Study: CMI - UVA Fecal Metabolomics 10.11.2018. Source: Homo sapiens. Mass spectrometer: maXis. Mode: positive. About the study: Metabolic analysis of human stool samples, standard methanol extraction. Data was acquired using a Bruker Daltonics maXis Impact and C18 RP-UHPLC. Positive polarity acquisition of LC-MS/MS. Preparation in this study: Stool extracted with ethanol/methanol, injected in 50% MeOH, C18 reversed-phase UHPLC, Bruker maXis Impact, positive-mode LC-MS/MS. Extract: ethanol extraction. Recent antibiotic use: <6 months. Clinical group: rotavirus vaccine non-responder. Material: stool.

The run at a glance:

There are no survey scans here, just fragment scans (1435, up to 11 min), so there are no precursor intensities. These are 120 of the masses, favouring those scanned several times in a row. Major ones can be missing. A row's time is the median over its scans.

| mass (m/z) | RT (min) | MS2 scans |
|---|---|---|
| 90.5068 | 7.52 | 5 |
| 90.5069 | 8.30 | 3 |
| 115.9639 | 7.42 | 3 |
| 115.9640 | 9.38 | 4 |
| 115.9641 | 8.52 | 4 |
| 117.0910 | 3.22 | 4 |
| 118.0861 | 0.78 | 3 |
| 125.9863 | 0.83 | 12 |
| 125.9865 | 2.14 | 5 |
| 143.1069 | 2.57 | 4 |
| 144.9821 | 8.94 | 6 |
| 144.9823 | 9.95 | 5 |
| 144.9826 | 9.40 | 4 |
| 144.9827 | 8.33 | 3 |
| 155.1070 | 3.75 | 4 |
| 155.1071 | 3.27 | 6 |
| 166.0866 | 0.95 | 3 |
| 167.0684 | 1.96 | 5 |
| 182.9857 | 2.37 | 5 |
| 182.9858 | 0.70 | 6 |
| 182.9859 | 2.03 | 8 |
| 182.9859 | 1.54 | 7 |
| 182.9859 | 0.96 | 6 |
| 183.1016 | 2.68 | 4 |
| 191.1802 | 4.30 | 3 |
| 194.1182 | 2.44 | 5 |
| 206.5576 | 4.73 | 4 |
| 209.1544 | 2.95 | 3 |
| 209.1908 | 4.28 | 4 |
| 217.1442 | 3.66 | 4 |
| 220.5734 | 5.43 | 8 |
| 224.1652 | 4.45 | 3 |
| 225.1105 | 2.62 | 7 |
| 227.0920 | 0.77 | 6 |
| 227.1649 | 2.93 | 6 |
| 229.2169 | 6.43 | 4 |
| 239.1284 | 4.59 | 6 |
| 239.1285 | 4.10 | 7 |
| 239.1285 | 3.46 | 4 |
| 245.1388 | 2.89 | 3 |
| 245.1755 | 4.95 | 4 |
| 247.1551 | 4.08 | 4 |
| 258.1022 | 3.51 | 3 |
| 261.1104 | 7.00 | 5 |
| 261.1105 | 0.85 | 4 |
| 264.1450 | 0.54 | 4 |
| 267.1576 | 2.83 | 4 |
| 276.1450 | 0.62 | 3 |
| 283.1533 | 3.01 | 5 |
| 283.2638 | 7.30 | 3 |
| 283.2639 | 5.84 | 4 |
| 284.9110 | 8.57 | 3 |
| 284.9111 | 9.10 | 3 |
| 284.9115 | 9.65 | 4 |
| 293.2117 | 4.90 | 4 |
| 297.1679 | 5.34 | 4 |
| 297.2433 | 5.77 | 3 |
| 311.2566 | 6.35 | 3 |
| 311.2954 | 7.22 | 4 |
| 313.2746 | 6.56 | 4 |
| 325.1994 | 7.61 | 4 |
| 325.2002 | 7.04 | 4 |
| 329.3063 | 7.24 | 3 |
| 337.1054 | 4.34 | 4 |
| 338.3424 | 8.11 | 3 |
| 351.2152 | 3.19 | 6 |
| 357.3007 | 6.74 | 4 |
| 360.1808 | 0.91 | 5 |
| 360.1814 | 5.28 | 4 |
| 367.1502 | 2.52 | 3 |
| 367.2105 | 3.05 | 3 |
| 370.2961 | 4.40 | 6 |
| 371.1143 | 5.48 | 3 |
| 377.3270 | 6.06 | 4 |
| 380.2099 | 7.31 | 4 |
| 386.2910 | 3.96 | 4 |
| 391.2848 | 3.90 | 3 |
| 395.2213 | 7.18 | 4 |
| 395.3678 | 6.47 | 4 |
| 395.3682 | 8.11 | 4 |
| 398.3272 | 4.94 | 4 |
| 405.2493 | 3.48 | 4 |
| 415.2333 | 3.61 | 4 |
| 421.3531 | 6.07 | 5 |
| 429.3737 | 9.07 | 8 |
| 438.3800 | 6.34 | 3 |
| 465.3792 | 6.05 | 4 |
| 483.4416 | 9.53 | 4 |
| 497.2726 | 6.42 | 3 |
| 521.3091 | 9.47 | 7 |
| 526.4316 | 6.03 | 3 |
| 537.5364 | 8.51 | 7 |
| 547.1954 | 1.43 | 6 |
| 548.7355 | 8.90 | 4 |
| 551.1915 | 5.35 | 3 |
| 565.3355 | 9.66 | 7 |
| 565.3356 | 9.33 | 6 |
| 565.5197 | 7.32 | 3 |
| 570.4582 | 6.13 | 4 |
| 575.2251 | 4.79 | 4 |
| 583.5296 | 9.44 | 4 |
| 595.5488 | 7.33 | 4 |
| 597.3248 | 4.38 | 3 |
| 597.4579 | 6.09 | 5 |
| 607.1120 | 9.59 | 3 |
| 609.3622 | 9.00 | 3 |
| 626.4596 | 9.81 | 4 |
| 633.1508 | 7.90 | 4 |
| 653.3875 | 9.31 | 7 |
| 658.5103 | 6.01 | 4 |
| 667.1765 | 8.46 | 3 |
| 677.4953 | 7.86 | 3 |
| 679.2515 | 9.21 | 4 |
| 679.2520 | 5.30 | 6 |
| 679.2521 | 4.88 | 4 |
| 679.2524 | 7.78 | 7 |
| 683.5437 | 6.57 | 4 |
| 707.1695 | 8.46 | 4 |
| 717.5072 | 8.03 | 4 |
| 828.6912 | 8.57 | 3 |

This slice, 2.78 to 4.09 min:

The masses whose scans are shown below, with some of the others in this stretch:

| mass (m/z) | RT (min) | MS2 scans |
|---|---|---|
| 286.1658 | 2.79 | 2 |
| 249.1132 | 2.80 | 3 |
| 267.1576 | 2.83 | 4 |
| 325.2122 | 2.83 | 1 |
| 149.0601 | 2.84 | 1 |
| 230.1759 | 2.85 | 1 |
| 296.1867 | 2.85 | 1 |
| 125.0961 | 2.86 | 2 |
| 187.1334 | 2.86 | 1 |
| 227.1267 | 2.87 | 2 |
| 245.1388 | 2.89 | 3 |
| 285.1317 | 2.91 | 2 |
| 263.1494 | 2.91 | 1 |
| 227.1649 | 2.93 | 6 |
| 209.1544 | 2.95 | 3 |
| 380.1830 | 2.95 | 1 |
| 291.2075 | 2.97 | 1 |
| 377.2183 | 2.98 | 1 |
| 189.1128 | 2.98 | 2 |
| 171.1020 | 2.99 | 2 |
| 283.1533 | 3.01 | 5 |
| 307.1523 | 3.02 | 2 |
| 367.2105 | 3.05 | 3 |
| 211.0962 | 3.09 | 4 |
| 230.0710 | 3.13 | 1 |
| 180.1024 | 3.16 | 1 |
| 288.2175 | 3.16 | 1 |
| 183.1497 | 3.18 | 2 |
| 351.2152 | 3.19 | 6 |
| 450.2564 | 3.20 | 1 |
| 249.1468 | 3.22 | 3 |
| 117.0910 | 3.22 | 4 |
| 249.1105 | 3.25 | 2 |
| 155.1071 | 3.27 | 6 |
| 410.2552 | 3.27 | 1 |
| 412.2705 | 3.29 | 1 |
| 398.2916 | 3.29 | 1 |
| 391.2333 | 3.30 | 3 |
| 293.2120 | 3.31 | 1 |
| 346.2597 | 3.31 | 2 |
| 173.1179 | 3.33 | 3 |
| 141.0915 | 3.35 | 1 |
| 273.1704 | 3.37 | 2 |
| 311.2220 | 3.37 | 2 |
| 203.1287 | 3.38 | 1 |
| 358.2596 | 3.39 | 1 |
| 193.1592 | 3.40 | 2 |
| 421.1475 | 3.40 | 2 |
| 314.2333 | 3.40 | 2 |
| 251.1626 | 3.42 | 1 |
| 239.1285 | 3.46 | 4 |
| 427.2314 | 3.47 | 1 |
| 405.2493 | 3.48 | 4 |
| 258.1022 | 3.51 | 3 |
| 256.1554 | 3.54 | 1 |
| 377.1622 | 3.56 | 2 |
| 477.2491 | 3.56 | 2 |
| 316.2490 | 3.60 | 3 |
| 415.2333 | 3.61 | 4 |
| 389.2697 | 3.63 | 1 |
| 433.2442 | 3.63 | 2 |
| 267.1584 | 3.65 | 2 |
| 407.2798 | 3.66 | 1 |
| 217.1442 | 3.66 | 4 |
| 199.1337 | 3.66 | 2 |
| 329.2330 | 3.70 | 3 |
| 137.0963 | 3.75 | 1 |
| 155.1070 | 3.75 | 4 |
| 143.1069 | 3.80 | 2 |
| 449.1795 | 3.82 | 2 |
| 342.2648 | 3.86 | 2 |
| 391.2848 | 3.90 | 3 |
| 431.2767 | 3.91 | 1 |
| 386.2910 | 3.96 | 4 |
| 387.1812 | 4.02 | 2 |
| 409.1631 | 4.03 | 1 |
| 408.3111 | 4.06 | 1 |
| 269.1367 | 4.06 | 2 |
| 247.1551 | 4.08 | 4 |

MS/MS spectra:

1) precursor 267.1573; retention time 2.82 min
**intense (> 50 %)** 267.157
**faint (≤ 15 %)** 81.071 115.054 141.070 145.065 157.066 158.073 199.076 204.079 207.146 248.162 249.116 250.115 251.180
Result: Tentative composition C15H23O4+. This scan alone may not settle the call.

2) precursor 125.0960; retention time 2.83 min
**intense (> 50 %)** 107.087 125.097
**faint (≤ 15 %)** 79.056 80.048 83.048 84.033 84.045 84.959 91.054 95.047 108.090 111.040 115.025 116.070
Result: Composition C8H13O+; not identified further. This scan alone may not settle the call.

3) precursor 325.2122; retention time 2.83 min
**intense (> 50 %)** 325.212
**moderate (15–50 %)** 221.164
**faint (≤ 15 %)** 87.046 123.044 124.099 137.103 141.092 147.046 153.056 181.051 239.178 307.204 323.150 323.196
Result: Tentative composition C17H29N2O4+. This scan alone may not settle the call.

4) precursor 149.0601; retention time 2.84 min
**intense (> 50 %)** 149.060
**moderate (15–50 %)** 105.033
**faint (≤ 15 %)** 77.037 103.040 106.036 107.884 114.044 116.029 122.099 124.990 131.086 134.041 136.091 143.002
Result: Ion C9H9O2+, likely [M+H]+ of C9H8O2; structure open.
Ranked candidates for C9H8O2 [M+H]+:
  Vinyl benzoate, C=COC(=O)c1ccccc1 (0.05)
  1-methoxy-2-benzofuran, COc1occ2ccccc12 (0.05)
  not listed (0.90)
Peaks:
  77.037 C6H5+
  105.033 C7H5O+
  149.060 C9H9O2+ (precursor)

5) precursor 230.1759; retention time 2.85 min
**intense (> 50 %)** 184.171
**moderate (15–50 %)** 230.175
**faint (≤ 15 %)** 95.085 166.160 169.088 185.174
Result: Ion C12H24NO3+, likely [M+H]+ of C12H23NO3; structure open. Class: Carboxylic acids and derivatives.
Peaks:
  95.085 C7H11+
  166.160 C11H20N+
  184.171 C11H22NO+
  230.175 C12H24NO3+ (precursor)

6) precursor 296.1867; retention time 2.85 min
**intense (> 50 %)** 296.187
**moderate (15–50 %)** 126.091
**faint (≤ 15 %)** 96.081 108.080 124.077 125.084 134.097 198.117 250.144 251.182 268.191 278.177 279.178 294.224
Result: Ion C16H26NO4+, likely [M+H]+ of C16H25NO4; structure open.
Ranked candidates for C16H25NO4 [M+H]+:
  O=C(C1CCOC2(CCOC2)C1)C1CN2CCCC2CO1 (0.21)
  not listed (0.79)
Peaks:
  96.081 C6H10N+
  108.080 C7H10N+
  126.091 C7H12NO+
  134.097 C9H12N+
  250.144 C14H20NO3+
  268.191 C15H26NO3+
  278.177 C16H24NO3+
  296.187 C16H26NO4+ (precursor)

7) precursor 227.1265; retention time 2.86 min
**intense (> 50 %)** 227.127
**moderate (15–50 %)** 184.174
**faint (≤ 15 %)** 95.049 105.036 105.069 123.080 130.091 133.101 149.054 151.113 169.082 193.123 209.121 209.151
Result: Tentative composition C12H19O4+. This scan alone may not settle the call.

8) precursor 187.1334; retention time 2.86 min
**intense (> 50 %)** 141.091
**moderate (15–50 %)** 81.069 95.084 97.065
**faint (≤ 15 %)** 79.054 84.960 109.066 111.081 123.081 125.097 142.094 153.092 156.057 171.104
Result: Ion C10H19O3+, likely [M+H]+ of C10H18O3; structure open.
Peaks:
  79.054 C6H7+
  81.069 C6H9+
  97.065 C6H9O+
  109.066 C7H9O+
  111.081 C7H11O+
  123.081 C8H11O+
  125.097 C8H13O+
  141.091 C8H13O2+

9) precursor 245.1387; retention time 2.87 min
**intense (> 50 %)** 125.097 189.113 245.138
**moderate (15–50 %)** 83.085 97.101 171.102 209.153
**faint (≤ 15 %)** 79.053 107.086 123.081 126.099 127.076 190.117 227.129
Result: Composition C12H21O5+; not identified further.
Peaks:
  83.085 C6H11+
  97.101 C7H13+
  107.086 C8H11+
  123.081 C8H11O+
  125.097 C8H13O+
  127.076 C7H11O2+
  171.102 C9H15O3+
  189.113 C9H17O4+
  227.129 C12H19O4+
  245.138 C12H21O5+ (precursor)

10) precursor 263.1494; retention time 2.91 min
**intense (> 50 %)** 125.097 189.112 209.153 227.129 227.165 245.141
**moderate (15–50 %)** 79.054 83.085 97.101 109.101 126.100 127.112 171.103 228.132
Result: Likely the lipid MG 9:1;O2 (C12H22O6, [M+H]+).
Peaks:
  79.054 C6H7+
  83.085 C6H11+
  97.101 C7H13+
  109.101 C8H13+
  125.097 C8H13O+
  127.112 C8H15O+
  171.103 C9H15O3+
  189.112 C9H17O4+
  227.129 C12H19O4+

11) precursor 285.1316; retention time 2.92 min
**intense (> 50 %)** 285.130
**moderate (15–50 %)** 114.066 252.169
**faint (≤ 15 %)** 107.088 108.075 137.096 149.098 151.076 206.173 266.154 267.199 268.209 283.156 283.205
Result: Elutes with scan 10, and together they fit one molecule, C12H22O6, as [M+H]+ there and [M+Na]+ here. Without that clue: Formula: undetermined. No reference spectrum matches.

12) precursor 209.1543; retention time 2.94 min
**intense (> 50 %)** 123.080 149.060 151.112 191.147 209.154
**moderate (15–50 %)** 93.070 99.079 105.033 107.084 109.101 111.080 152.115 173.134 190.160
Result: Composition C13H21O2+; not identified further.

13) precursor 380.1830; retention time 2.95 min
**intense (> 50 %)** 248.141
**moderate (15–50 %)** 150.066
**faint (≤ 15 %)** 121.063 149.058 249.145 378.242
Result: [M+H]+ of C18H25N3O6, probably CCCCCC(=O)Cc1cnc2ccn(C3OC(CO)C(O)C3O)c(=O)n12. Class: Pyrimidine nucleosides.
Ranked candidates for C18H25N3O6 [M+H]+:
  CCCCCC(=O)Cc1cnc2ccn(C3OC(CO)C(O)C3O)c(=O)n12 (0.74)
  not listed (0.26)
Peaks:
  150.066 C7H8N3O+

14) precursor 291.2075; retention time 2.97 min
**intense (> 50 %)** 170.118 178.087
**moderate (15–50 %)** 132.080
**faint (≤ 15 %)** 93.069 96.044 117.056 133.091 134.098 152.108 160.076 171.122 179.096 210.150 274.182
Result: Tentative composition C17H27N2O2+.
Peaks:
  93.069 C7H9+
  117.056 C8H7N+•
  132.080 C9H10N+
  160.076 C10H10NO+
  170.118 C9H16NO2+
  178.087 C10H12NO2+
  210.150 C12H20NO2+

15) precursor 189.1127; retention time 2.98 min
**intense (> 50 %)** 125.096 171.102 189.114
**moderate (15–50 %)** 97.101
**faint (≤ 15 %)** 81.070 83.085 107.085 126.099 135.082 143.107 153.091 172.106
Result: [M+H]+, C9H16O4, O=C(O)CCCCCCCC(=O)O, Azelaic acid [level 2] Stereochemistry is not determined.
Peaks:
  83.085 C6H11+
  97.101 C7H13+
  107.085 C8H11+
  125.096 C8H13O+
  135.082 C9H11O+
  143.107 C8H15O2+
  153.091 C9H13O2+
  171.102 C9H15O3+
  189.114 C9H17O4+ (precursor)

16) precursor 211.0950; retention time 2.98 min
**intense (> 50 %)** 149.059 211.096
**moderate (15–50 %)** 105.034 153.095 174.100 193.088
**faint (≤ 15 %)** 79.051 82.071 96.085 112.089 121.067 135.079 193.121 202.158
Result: Tentative composition C9H16NaO4+. This scan alone may not settle the call.

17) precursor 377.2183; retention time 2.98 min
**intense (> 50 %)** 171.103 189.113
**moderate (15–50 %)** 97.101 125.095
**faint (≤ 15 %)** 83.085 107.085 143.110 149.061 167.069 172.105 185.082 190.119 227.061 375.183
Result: Elutes with scan 15, and together they fit one molecule, C9H16O4, as [M+H]+ there and [2M+H]+ here. The ion is then C18H33O8+.
Peaks:
  83.085 C6H11+
  97.101 C7H13+
  125.095 C8H13O+
  149.061 C9H9O2+
  189.113 C9H17O4+

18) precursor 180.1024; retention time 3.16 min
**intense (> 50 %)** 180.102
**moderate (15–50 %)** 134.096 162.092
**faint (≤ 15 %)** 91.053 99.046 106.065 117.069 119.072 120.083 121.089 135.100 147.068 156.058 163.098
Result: Ion C10H14NO2+, likely [M+H]+ of C10H13NO2; structure open.
Peaks:
  91.053 C7H7+
  106.065 C7H8N+
  117.069 C9H9+
  119.072 C8H9N+•
  121.089 C8H11N+•
  134.096 C9H12N+
  147.068 C9H9NO+•
  162.092 C10H12NO+
  180.102 C10H14NO2+ (precursor)

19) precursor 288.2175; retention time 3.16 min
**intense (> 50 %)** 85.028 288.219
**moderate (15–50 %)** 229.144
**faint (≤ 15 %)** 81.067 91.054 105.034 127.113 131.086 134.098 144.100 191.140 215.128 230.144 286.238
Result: Composition C15H30NO4+; not identified further. Class: Fatty Acyls.
Peaks:
  85.028 C4H5O2+
  91.054 C7H7+
  215.128 C11H19O4+
  229.144 C12H21O4+
  288.219 C15H30NO4+ (precursor)

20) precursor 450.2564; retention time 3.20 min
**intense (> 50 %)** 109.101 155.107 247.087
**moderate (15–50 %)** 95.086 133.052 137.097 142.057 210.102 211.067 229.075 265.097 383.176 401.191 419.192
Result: Low-mass fragments fit 109.101 C8H13+, 95.086 C7H11+. Formula: undetermined. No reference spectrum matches.

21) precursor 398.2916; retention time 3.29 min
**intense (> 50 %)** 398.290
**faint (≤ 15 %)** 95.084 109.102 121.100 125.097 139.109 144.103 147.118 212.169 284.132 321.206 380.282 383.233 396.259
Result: [M+H]+ of CAR 15:2;O, C22H39NO5 (rule-based lipid annotation). Only the carbons, unsaturation and extra oxygens of the chain are known.
Peaks:
  95.084 C7H11+
  109.102 C8H13+
  121.100 C9H13+
  125.097 C8H13O+
  144.103 C7H14NO2+
  321.206 C19H29O4+
  380.282 C22H38NO4+
  398.290 C22H40NO5+ (precursor)

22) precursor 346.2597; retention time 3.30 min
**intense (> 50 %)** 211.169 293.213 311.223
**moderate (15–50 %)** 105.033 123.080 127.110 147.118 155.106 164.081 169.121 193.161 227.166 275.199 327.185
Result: Ion C18H36NO5+, likely [M+NH4]+ of C18H32O5; structure open.
Peaks:
  105.033 C7H5O+
  123.080 C8H11O+
  147.118 C11H15+
  155.106 C9H15O2+
  169.121 C10H17O2+
  211.169 C13H23O2+
  227.166 C13H23O3+
  275.199 C18H27O2+
  293.213 C18H29O3+
  311.223 C18H31O4+

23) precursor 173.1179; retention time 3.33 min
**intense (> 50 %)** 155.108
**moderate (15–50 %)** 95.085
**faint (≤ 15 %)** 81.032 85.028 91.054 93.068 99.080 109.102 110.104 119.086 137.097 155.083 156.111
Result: Ion C9H17O3+, likely [M+H]+ of C9H16O3; structure open.
Ranked candidates for C9H16O3 [M+H]+:
  4-oxononanoic acid, CCCCCC(=O)CCC(=O)O (0.20)
  6-(2-hydroxybutyl)oxan-2-one, CCC(O)CC1CCCC(=O)O1 (0.06)
  not listed (0.74)
Peaks:
  85.028 C4H5O2+
  95.085 C7H11+
  99.080 C6H11O+
  109.102 C8H13+
  119.086 C9H11+
  137.097 C9H13O+
  155.108 C9H15O2+

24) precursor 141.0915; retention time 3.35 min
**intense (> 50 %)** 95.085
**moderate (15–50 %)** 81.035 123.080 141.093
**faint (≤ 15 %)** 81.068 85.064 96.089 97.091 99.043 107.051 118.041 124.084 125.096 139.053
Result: Composition C8H13O2+; not identified further.
Peaks:
  81.035 C5H5O+
  85.064 C5H9O+
  95.085 C7H11+
  99.043 C5H7O2+
  123.080 C8H11O+

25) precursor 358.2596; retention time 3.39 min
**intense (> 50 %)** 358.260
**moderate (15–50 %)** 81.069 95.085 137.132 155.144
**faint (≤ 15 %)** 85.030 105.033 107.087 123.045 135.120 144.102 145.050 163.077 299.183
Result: [M+H]+ of CAR 12:1;O, C19H35NO5 (rule-based lipid annotation). Only the carbons, unsaturation and extra oxygens of the chain are known.
Peaks:
  81.069 C6H9+
  85.030 C4H5O2+
  95.085 C7H11+
  105.033 C7H5O+
  107.087 C8H11+
  123.045 C7H7O2+
  137.132 C10H17+
  144.102 C7H14NO2+
  145.050 C6H9O4+
  155.144 C10H19O+
  358.260 C19H36NO5+ (precursor)

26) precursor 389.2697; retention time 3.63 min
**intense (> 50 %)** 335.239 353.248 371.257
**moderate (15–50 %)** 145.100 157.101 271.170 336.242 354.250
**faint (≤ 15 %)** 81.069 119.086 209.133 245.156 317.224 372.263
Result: Composition C24H37O4+; not identified further. Class: Steroids and steroid derivatives.
Peaks:
  81.069 C6H9+
  119.086 C9H11+
  157.101 C12H13+
  209.133 C16H17+
  271.170 C18H23O2+
  317.224 C24H29+
  335.239 C24H31O+
  353.248 C24H33O2+
  371.257 C24H35O3+

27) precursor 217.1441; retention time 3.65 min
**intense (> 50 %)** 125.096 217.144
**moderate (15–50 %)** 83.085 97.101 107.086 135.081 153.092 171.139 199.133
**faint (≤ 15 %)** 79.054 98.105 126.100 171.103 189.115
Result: Composition C11H21O4+; not identified further.
Peaks:
  79.054 C6H7+
  83.085 C6H11+
  97.101 C7H13+
  107.086 C8H11+
  125.096 C8H13O+
  135.081 C9H11O+
  153.092 C9H13O2+
  171.139 C10H19O2+
  199.133 C11H19O3+
  217.144 C11H21O4+ (precursor)

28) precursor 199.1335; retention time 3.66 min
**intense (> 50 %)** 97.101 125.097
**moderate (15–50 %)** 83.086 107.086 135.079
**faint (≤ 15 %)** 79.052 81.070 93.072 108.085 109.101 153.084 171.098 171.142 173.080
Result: Composition C11H19O3+; not identified further.
Ranked candidates for C11H20O4 [M+H-H2O]+:
  azelaic acid monoethyl ester, CCOC(=O)CCCCCCCC(=O)O (0.30)
  not listed (0.70)
Peaks:
  81.070 C6H9+
  83.086 C6H11+
  97.101 C7H13+
  107.086 C8H11+
  109.101 C8H13+
  125.097 C8H13O+

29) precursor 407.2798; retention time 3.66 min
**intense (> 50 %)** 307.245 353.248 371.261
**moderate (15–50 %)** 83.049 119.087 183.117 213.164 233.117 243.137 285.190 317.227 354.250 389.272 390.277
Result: Tentatively 3-alpha-7-beta-12-keto, CC(CCC(=O)O)C1CCC2C3C(O)CC4CC(O)CCC4(C)C3CC(=O)C12C (C24H38O5, [M+H]+). Class: Steroids and steroid derivatives.
Ranked candidates for C24H38O5 [M+H]+:
  3-alpha-7-beta-12-keto, CC(CCC(=O)O)C1CCC2C3C(O)CC4CC(O)CCC4(C)C3CC(=O)C12C (0.69)
  3alpha,12beta-Dihydroxy-11-oxo-5beta-cholan-24-oic Acid, CC(CCC(=O)O)C1CCC2C3CCC4CC(O)CCC4(C)C3C(=O)C(O)C12C (0.07)
  CC(CCC(=O)O)C1CCC2C3C(=O)C(O)C4CC(O)CCC4(C)C3CCC12C (0.05)
  not listed (0.19)
Peaks:
  83.049 C5H7O+
  119.087 C9H11+
  183.117 C14H15+
  213.164 C16H21+
  233.117 C14H17O3+
  317.227 C24H29+
  353.248 C24H33O2+
  371.261 C24H35O3+
  389.272 C24H37O4+
  390.277 C24H38O4+•

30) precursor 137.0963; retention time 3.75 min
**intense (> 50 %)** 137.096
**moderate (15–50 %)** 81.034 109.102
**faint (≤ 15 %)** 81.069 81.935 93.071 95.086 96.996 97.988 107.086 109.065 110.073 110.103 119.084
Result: Composition C9H13O+; not identified further.
Peaks:
  81.034 C5H5O+
  81.069 C6H9+
  95.086 C7H11+
  107.086 C8H11+
  109.065 C7H9O+
  109.102 C8H13+
  137.096 C9H13O+ (precursor)

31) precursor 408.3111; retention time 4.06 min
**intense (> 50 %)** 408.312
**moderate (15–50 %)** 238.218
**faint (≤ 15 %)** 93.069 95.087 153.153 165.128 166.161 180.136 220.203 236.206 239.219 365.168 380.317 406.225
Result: Tentative composition C24H42NO4+.
Peaks:
  93.069 C7H9+
  165.128 C11H17O+
  238.218 C15H28NO+
  380.317 C23H42NO3+
  408.312 C24H42NO4+ (precursor)

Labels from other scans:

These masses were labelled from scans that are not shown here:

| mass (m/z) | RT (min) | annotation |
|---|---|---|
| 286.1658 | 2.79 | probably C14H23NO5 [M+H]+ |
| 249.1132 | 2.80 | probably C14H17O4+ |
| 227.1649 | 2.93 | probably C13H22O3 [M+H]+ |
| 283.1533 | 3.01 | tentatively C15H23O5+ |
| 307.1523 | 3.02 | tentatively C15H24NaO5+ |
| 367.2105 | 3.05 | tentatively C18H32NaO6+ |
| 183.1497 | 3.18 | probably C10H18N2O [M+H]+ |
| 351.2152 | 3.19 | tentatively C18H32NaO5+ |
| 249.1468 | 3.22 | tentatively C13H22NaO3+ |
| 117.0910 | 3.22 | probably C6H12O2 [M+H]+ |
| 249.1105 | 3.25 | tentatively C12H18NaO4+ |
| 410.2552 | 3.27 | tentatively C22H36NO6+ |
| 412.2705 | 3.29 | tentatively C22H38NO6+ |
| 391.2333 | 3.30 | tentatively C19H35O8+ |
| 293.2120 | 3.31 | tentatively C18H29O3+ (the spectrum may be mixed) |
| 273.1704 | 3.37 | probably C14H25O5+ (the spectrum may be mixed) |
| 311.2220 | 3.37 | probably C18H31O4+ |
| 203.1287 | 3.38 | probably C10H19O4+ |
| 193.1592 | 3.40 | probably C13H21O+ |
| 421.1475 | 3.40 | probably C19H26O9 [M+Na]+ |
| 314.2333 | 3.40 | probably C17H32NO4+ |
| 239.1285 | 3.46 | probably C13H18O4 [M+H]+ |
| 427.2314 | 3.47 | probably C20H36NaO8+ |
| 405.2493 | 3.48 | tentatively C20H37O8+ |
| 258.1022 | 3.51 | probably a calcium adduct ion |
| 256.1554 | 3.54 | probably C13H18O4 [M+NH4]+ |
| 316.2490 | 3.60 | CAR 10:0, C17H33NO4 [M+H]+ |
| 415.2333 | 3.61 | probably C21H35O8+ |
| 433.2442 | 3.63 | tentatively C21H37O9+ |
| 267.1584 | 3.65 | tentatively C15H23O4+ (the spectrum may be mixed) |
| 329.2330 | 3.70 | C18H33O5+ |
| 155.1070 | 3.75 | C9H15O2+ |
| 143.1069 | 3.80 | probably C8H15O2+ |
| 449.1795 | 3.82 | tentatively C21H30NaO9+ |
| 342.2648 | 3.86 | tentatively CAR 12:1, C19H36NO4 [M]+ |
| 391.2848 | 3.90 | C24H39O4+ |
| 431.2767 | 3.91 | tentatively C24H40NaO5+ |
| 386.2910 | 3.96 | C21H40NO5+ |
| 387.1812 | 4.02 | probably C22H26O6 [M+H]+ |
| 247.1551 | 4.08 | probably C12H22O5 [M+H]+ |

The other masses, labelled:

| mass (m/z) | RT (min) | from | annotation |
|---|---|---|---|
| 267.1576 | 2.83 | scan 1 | tentatively C15H23O4+ |
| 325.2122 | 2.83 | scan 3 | tentatively C17H29N2O4+ |
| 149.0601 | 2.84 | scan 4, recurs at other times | probably C9H8O2 [M+H]+ (perhaps background, or a peak's tail) |
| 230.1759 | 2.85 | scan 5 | probably C12H23NO3 [M+H]+ |
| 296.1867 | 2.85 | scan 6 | probably C16H25NO4 [M+H]+ |
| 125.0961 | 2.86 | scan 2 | probably C8H13O+ |
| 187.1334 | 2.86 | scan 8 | probably C10H18O3 [M+H]+ |
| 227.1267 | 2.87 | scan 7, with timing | probably [M+H-2H2O]+ of the molecule that gives 263.1494 (likely MG 9:1;O2) |
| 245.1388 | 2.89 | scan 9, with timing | probably [M+H-H2O]+ of the molecule that gives 263.1494 (likely MG 9:1;O2) |
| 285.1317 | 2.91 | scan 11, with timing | probably [M+Na]+ of the molecule that gives 263.1494 (likely MG 9:1;O2) |
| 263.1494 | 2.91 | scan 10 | likely MG 9:1;O2, C12H22O6 [M+H]+ |
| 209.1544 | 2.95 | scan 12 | probably C13H21O2+ |
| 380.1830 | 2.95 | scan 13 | likely CCCCCC(=O)Cc1cnc2ccn(C3OC(CO)C(O)C3O)c(=O)n12, C18H25N3O6 [M+H]+ |
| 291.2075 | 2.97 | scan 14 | tentatively C17H27N2O2+ |
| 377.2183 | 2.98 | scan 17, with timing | probably [2M+H]+ of the molecule that gives 189.1128 (putatively Azelaic acid) |
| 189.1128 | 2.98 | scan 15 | putatively Azelaic acid, C9H16O4 [M+H]+ |
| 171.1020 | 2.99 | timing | probably [M+H-H2O]+ of the molecule that gives 189.1128 (putatively Azelaic acid) |
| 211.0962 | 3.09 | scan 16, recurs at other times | tentatively C9H16NaO4+ (perhaps background, or a peak's tail) |
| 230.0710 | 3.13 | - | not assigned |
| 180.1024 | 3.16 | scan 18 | probably C10H13NO2 [M+H]+ |
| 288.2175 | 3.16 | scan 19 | C15H30NO4+ |
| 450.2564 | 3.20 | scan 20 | not assigned |
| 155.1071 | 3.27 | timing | probably [M+H-H2O]+ of the molecule that gives 173.1179 (C9H16O3) |
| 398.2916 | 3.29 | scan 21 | CAR 15:2;O, C22H39NO5 [M+H]+ |
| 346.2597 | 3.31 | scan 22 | probably C18H32O5 [M+NH4]+ |
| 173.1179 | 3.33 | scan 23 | probably C9H16O3 [M+H]+ |
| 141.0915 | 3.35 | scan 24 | C8H13O2+ |
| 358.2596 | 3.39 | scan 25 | CAR 12:1;O, C19H35NO5 [M+H]+ |
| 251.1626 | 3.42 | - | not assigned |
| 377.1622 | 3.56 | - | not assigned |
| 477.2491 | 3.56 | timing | probably [2M+H]+ of the molecule that gives 256.1554 (C13H18O4) |
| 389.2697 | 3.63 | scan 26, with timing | probably [M+H-H2O]+ of the molecule that gives 407.2798 (tentatively 3-alpha-7-beta-12-keto) |
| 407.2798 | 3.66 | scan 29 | tentatively 3-alpha-7-beta-12-keto, C24H38O5 [M+H]+ |
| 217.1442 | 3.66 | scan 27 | C11H21O4+ |
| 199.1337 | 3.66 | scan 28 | C11H19O3+ |
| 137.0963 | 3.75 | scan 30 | C9H13O+ |
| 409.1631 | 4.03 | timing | probably [M+Na]+ of the molecule that gives 387.1812 (C22H26O6) |
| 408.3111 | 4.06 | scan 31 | tentatively C24H42NO4+ |
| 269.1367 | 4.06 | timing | probably [M+Na]+ of the molecule that gives 247.1551 (C12H22O5) |

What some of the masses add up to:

- At 2.91 min, 4 masses probably come from one molecule, likely MG 9:1;O2 (C12H22O6): 263.1494 [M+H]+, 285.1317 [M+Na]+, 245.1388 [M+H-H2O]+ and 227.1267 [M+H-2H2O]+.
- At 2.98 min, 3 masses probably come from one molecule, putatively Azelaic acid (C9H16O4): 189.1128 [M+H]+, 171.1020 [M+H-H2O]+ and 377.2183 [2M+H]+.
- At 3.33 min, 2 masses probably come from one molecule, C9H16O3: 173.1179 [M+H]+ and 155.1071 [M+H-H2O]+.
- At 3.54 min, 2 masses probably come from one molecule, C13H18O4: 256.1554 [M+NH4]+ and 477.2491 [2M+H]+.
- At 3.66 min, 2 masses probably come from one molecule, tentatively 3-alpha-7-beta-12-keto (C24H38O5): 407.2798 [M+H]+ and 389.2697 [M+H-H2O]+.
- At 4.02 min, 2 masses probably come from one molecule, C22H26O6: 387.1812 [M+H]+ and 409.1631 [M+Na]+.
- At 4.08 min, 2 masses probably come from one molecule, C12H22O5: 247.1551 [M+H]+ and 269.1367 [M+Na]+.